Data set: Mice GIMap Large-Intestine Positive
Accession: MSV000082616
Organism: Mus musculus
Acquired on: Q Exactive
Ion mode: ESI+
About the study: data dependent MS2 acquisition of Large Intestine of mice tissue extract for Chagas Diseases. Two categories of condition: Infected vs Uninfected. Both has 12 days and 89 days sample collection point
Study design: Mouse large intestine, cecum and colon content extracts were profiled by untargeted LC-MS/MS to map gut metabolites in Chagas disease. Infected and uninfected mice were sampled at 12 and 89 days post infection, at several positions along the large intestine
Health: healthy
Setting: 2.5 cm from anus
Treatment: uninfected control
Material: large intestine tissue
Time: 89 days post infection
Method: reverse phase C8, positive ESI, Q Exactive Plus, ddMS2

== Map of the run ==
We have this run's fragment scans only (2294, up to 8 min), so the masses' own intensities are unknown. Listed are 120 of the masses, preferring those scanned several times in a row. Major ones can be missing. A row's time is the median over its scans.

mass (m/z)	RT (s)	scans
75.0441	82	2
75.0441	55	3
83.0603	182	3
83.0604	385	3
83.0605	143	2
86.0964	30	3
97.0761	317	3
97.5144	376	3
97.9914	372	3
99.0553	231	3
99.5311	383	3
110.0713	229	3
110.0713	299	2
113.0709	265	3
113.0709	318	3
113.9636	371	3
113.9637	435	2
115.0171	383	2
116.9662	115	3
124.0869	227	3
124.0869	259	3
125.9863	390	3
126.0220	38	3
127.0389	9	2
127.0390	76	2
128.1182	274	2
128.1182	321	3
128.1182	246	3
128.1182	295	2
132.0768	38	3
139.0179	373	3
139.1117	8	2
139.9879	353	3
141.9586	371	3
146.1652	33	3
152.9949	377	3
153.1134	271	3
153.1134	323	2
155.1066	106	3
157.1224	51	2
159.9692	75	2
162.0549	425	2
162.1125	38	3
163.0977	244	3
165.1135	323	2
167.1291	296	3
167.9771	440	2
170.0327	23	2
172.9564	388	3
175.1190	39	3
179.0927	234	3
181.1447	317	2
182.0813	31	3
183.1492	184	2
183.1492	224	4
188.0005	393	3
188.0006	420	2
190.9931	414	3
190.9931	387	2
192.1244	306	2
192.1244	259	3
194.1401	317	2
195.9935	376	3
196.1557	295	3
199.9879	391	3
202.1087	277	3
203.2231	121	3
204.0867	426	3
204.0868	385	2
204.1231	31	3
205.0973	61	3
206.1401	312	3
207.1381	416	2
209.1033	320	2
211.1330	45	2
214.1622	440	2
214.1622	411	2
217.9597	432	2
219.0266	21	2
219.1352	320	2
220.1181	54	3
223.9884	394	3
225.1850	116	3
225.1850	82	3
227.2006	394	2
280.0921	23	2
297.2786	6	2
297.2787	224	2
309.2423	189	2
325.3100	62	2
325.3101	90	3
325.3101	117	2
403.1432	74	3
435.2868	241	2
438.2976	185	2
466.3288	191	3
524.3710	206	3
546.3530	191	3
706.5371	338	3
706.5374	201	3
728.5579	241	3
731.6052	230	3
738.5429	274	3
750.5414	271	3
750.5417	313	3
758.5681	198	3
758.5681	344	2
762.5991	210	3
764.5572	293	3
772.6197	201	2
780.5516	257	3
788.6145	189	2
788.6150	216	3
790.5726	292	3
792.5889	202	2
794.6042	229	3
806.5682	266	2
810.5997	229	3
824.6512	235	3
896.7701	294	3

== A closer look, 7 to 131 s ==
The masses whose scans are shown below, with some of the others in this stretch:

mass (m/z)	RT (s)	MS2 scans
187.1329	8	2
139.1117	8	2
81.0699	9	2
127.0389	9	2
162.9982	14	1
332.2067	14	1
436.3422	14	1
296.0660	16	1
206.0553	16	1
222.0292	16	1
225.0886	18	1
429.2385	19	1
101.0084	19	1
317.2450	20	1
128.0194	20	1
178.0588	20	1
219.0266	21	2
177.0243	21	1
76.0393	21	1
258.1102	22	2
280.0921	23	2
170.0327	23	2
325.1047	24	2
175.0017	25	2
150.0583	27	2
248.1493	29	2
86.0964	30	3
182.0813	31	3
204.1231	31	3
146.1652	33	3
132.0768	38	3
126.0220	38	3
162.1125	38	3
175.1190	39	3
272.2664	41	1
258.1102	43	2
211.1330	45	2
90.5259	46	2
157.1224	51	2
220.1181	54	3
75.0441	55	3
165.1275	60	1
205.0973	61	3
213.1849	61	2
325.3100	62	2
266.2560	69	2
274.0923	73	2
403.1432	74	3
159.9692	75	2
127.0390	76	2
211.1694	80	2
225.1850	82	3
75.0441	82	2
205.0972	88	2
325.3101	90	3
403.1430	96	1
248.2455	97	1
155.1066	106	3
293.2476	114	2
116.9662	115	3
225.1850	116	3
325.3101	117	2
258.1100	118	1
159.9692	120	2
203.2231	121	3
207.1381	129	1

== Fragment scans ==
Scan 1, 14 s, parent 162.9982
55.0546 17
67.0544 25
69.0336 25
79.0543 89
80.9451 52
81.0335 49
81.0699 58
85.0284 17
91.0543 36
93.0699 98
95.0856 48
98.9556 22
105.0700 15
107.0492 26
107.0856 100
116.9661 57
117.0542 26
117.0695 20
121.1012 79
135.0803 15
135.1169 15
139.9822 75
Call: Reads as inorganic or metal-containing ion. A better scan would help confirm this. Confidence 0.78.

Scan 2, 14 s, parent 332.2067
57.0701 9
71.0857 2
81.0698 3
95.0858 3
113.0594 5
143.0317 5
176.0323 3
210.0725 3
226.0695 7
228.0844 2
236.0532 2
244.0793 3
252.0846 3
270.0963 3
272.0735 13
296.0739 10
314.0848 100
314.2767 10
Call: Fragments with one fitting formula: 113.0594 C6H9O2+, 57.0701 C4H9+. Formula: undetermined. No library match.

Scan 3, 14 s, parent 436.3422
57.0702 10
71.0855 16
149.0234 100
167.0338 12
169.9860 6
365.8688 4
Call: Likely formula C26H42O4 ([M+NH4]+, ion C26H46NO4+). Confidence 0.93. Likely class: Benzene and substituted derivatives.
Annotated peaks: 167.0338 C8H7O4+; 149.0234 C8H5O3+; 71.0855 C5H11+; 57.0702 C4H9+
Chance of each structure for C26H42O4 [M+NH4]+: Dinonyl phthalate, CCCCCCCCCOC(=O)c1ccccc1C(=O)OCCCCCCCCC: 11%; Octyl decyl phthalate, CCCCCCCCCCOC(=O)c1ccccc1C(=O)OCCCCCCCC: 5%; 1-O-heptyl 2-O-undecyl benzene-1,2-dicarboxylate, CCCCCCCCCCCOC(=O)c1ccccc1C(=O)OCCCCCCC: 4%; bis(2-ethylheptyl) benzene-1,2-dicarboxylate, CCCCCC(CC)COC(=O)c1ccccc1C(=O)OCC(CC)CCCCC: 3%; something else: 77%

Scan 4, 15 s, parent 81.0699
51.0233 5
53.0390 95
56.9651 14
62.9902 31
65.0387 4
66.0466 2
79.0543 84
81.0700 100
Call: The ion is C6H9+.

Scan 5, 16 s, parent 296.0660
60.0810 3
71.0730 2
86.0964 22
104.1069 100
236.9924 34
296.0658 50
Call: [M+K]+ of C8H20NO6P, probably Glycero-3-phosphocholine, C[N+](C)(C)CCOP(=O)([O-])OCC(O)CO. Confidence 0.87. Likely class: Glycerophospholipids.
Annotated peaks: 296.0658 C8H20KNO6P+ precursor; 236.9924 C5H11KO6P+ from *CCOP(=O)([O-])OCC(O)CO; 104.1069 C5H14NO+ choline; 86.0964 C5H12N+
Chance of each structure for C8H20NO6P [M+K]+: Glycero-3-phosphocholine, C[N+](C)(C)CCOP(=O)([O-])OCC(O)CO: 87%; something else: 13%

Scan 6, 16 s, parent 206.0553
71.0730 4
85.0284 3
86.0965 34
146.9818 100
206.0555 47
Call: [M+Na]+ of C5H14NO4P, probably Phosphocholine, C[N+](C)(C)CCOP(=O)([O-])O. Confidence 0.90. Likely class: Organic phosphoric acids and derivatives.
Annotated peaks: 206.0555 C5H14NNaO4P+ precursor; 146.9818 C2H5NaO4P+ (C3H9N lost); 86.0965 C5H12N+
Chance of each structure for C5H14NO4P [M+Na]+: Phosphocholine, C[N+](C)(C)CCOP(=O)([O-])O: 90%; something else: 10%

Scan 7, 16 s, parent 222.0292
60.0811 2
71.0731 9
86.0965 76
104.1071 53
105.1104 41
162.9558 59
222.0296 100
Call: Comes out with scan 6, and together they fit one molecule, C5H14NO4P, as [M+Na]+ there and [M+K]+ here. [M+K]+ of C5H14NO4P, probably Phosphocholine, C[N+](C)(C)CCOP(=O)([O-])O. Confidence 0.88.
Annotated peaks: 222.0296 C5H14KNO4P+ precursor; 162.9558 C2H5KO4P+ (C3H9N lost); 104.1071 C5H14NO+ choline; 86.0965 C5H12N+
Chance of each structure for C5H14NO4P [M+K]+: Phosphocholine, C[N+](C)(C)CCOP(=O)([O-])O: 88%; something else: 12%

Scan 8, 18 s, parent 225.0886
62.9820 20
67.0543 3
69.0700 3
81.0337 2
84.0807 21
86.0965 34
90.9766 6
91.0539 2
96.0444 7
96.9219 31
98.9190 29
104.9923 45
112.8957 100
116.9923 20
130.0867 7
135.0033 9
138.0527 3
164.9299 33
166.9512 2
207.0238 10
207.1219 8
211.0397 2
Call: Fragments with one fitting formula: 130.0867 C6H12NO2+, 96.0444 C5H6NO+, 86.0965 C5H12N+, 84.0807 C5H10N+. Formula: undetermined. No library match.

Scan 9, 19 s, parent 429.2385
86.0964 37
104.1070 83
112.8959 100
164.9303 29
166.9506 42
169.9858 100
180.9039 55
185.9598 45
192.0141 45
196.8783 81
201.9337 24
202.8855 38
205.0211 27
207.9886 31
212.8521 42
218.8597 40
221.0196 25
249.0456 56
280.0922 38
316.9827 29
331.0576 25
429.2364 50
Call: Fragments with one fitting formula: 104.1070 C5H14NO+, 86.0964 C5H12N+. Formula: undetermined. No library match.

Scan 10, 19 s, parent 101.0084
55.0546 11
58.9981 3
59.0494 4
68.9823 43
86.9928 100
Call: Probably not a sample metabolite as such: magnesium adduct ion, MgC2H5O3+. Confidence 0.97.

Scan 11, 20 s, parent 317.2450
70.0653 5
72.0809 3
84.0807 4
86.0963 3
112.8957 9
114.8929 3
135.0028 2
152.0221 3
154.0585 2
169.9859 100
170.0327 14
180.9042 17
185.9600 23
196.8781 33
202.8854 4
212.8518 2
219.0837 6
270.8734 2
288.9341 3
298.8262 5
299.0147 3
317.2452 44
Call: The ion is C19H34NaO2+. Another ion of the same compound would help confirm this. Much of the strong signal is not assigned to this ion.

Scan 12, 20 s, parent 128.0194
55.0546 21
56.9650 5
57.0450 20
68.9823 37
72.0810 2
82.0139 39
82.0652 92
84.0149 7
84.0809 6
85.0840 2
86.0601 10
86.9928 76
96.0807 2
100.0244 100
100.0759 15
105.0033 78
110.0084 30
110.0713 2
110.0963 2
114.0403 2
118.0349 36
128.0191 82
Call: Probably not a sample metabolite as such: magnesium adduct ion, MgC3H6NO3+. Confidence 0.87.

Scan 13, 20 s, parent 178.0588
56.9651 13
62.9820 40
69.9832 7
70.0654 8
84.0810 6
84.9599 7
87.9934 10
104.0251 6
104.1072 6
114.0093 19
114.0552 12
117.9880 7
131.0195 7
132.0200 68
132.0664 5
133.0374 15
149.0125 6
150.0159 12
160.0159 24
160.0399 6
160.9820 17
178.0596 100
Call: Tentative composition C6H9N3NaO2+. Much of the strong signal is not assigned to this ion.

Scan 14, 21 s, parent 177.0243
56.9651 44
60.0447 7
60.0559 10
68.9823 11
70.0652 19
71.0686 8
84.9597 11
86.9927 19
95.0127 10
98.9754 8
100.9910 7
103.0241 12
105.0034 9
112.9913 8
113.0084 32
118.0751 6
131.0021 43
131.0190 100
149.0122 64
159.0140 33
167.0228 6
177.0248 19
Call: Neutral losses: H2O to 159.0140, CH2O2 to 131.0190, CH2O2 + H2O to 113.0084, C2H2O3 to 103.0241. Formula: undetermined. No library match.

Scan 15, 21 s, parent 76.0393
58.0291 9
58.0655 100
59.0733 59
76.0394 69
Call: The ion is C2H6NO2+. Much of the strong signal is not assigned to this ion.

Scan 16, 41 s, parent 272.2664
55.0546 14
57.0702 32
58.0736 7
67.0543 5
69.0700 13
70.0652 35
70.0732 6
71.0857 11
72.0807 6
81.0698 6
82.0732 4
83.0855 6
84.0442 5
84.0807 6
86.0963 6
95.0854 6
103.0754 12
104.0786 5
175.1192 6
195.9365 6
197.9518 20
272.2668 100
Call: Fragments with one fitting formula: 72.0807 C4H10N+, 71.0857 C5H11+, 70.0652 C4H8N+, 69.0700 C5H9+, 67.0543 C5H7+, 57.0702 C4H9+, 55.0546 C4H7+. Formula: undetermined. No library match.

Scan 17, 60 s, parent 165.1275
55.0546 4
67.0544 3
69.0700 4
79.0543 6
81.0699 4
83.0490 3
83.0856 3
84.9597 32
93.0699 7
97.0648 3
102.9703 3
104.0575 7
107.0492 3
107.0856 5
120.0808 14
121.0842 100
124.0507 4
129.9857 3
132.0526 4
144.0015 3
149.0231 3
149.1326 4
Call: Fragments with one fitting formula: 120.0808 C8H10N+, 93.0699 C7H9+, 79.0543 C6H7+. Formula: undetermined. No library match.

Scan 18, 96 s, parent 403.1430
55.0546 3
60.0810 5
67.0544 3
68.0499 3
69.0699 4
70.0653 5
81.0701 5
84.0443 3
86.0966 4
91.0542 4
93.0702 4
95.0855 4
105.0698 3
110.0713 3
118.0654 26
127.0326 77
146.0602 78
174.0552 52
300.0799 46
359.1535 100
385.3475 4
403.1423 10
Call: Neutral losses: CO2 to 359.1535. Formula candidates: C19H23N4O4S+, score 0.62. Top candidate: [M+H]+ of C19H22N4O4S. Under C19H23N4O4S+: fragments: 359.1535 C18H23N4O2S+, 300.0799 C15H14N3O2S+, 174.0552 C10H8NO2+, 146.0602 C9H8NO+, 127.0326 C5H7N2S+, 118.0654 C8H8N+, 95.0855 C7H11+, 93.0702 C7H9+, 81.0701 C6H9+, 70.0653 C4H8N+, 60.0810 C3H10N+. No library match.

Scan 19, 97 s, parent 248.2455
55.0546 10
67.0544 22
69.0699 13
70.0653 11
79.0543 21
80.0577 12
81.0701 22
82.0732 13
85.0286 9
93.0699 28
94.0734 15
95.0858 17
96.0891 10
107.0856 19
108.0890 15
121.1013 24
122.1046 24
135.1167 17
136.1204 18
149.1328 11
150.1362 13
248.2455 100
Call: Formula: undetermined. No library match.

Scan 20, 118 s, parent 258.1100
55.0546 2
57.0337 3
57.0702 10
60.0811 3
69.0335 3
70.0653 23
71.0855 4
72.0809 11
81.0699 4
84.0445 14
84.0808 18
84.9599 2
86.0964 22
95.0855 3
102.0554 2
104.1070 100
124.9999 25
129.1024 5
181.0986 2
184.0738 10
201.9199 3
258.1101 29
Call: Formula candidates: C8H21NO6P+, score 0.65; C10H21KNO4+, score 0.09. Under C8H21NO6P+: fragment formulas: 184.0738 C5H15NO4P+, 124.9999 C2H6O4P+, 104.1070 C5H14NO+, 86.0964 C5H12N+, 84.0808 C5H10N+, 84.0445 C4H6NO+, 72.0809 C4H10N+, 70.0653 C4H8N+, 57.0702 C4H9+. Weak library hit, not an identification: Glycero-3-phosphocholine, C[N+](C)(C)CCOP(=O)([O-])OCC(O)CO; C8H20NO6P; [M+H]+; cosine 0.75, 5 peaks.

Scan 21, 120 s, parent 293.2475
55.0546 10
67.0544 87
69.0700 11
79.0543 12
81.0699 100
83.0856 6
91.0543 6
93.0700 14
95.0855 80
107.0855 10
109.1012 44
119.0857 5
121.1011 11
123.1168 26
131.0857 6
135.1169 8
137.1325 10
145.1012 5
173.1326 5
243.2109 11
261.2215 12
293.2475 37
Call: Tentatively the lipid FA 18:3 methyl ester (C19H32O2, [M+H]+). Confidence 0.59.
Annotated peaks: 293.2475 C19H33O2+ precursor; 261.2215 C18H29O+ (CH4O lost); 243.2109 C18H27+; 145.1012 C11H13+; 137.1325 C10H17+; 135.1169 C10H15+; 131.0857 C10H11+; 123.1168 C9H15+; 121.1011 C9H13+; 119.0857 C9H11+; 109.1012 C8H13+; 107.0855 C8H11+; 95.0855 C7H11+; 93.0700 C7H9+; 91.0543 C7H7+; 83.0856 C6H11+; 81.0699 C6H9+; 79.0543 C6H7+; 69.0700 C5H9+; 67.0544 C5H7+; 55.0546 C4H7+

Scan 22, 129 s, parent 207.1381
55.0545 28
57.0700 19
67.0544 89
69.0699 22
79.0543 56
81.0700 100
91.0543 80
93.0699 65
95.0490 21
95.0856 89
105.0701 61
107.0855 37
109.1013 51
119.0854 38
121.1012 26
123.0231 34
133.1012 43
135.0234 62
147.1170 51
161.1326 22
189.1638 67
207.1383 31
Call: Neutral losses: CH2O2 to 161.1326, C2H4O2 to 147.1170. Fragments with one fitting formula: 161.1326 C12H17+, 147.1170 C11H15+, 133.1012 C10H13+, 121.1012 C9H13+, 119.0854 C9H11+, 109.1013 C8H13+, 107.0855 C8H11+, 105.0701 C8H9+, 95.0856 C7H11+, 95.0490 C6H7O+, 93.0699 C7H9+, 91.0543 C7H7+, 81.0700 C6H9+, 79.0543 C6H7+, 69.0699 C5H9+, 67.0544 C5H7+, 57.0700 C4H9+, 55.0545 C4H7+. Formula: undetermined. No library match.

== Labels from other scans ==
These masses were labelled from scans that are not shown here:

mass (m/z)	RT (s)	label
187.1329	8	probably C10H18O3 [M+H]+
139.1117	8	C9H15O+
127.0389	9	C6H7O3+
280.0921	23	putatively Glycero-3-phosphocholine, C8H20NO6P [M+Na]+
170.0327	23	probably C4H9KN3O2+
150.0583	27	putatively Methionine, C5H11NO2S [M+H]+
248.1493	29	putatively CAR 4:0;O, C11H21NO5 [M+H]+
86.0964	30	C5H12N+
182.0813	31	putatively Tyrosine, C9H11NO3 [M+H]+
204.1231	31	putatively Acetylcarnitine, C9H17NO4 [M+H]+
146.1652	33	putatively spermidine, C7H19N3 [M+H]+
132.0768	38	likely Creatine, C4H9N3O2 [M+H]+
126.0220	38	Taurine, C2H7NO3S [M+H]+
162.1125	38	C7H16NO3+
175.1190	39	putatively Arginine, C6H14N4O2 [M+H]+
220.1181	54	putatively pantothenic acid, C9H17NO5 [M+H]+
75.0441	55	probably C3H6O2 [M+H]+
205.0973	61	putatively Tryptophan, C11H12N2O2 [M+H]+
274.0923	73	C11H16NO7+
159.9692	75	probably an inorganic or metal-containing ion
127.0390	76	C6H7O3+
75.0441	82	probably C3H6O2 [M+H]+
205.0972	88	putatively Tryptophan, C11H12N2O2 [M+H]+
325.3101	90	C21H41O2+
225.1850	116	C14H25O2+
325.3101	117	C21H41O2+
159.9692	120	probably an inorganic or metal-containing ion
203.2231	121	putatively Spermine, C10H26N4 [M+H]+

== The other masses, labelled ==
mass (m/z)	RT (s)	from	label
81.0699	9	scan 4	probably C6H9+
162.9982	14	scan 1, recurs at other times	probably an inorganic or metal-containing ion (perhaps background, or a peak's tail)
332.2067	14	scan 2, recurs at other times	no label (perhaps background, or a peak's tail)
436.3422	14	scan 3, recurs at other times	probably C26H42O4 [M+NH4]+ (perhaps background, or a peak's tail)
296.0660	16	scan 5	likely Glycero-3-phosphocholine, C8H20NO6P [M+K]+
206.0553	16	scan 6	likely Phosphocholine, C5H14NO4P [M+Na]+
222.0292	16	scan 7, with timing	probably [M+K]+ of the molecule that gives 206.0553 (likely Phosphocholine)
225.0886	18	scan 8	no label
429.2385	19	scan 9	no label
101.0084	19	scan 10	probably a magnesium adduct ion
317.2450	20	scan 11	probably C19H34NaO2+ (the spectrum may be mixed)
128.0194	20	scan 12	probably a magnesium adduct ion
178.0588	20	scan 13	tentatively C6H9N3NaO2+ (the spectrum may be mixed)
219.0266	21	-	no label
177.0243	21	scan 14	no label
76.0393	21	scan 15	probably C2H6NO2+ (the spectrum may be mixed)
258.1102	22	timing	probably [M+H]+ of the molecule that gives 280.0921 (putatively Glycero-3-phosphocholine)
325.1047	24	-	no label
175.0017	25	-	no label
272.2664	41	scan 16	no label
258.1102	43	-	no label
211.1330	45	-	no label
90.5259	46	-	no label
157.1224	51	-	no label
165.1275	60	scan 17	no label
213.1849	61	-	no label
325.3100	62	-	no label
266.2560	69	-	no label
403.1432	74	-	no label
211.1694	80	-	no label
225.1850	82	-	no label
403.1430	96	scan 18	no label
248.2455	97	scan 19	no label
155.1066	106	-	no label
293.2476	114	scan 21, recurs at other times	tentatively FA 18:3 methyl ester, C19H32O2 [M+H]+ (perhaps background, or a peak's tail)
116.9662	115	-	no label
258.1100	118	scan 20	no label
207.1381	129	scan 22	no label

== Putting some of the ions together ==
- At 16 s, 2 masses probably come from one molecule, likely Phosphocholine (C5H14NO4P): 206.0553 [M+Na]+ and 222.0292 [M+K]+.
- At 23 s, 2 masses probably come from one molecule, putatively Glycero-3-phosphocholine (C8H20NO6P): 280.0921 [M+Na]+ and 258.1102 [M+H]+.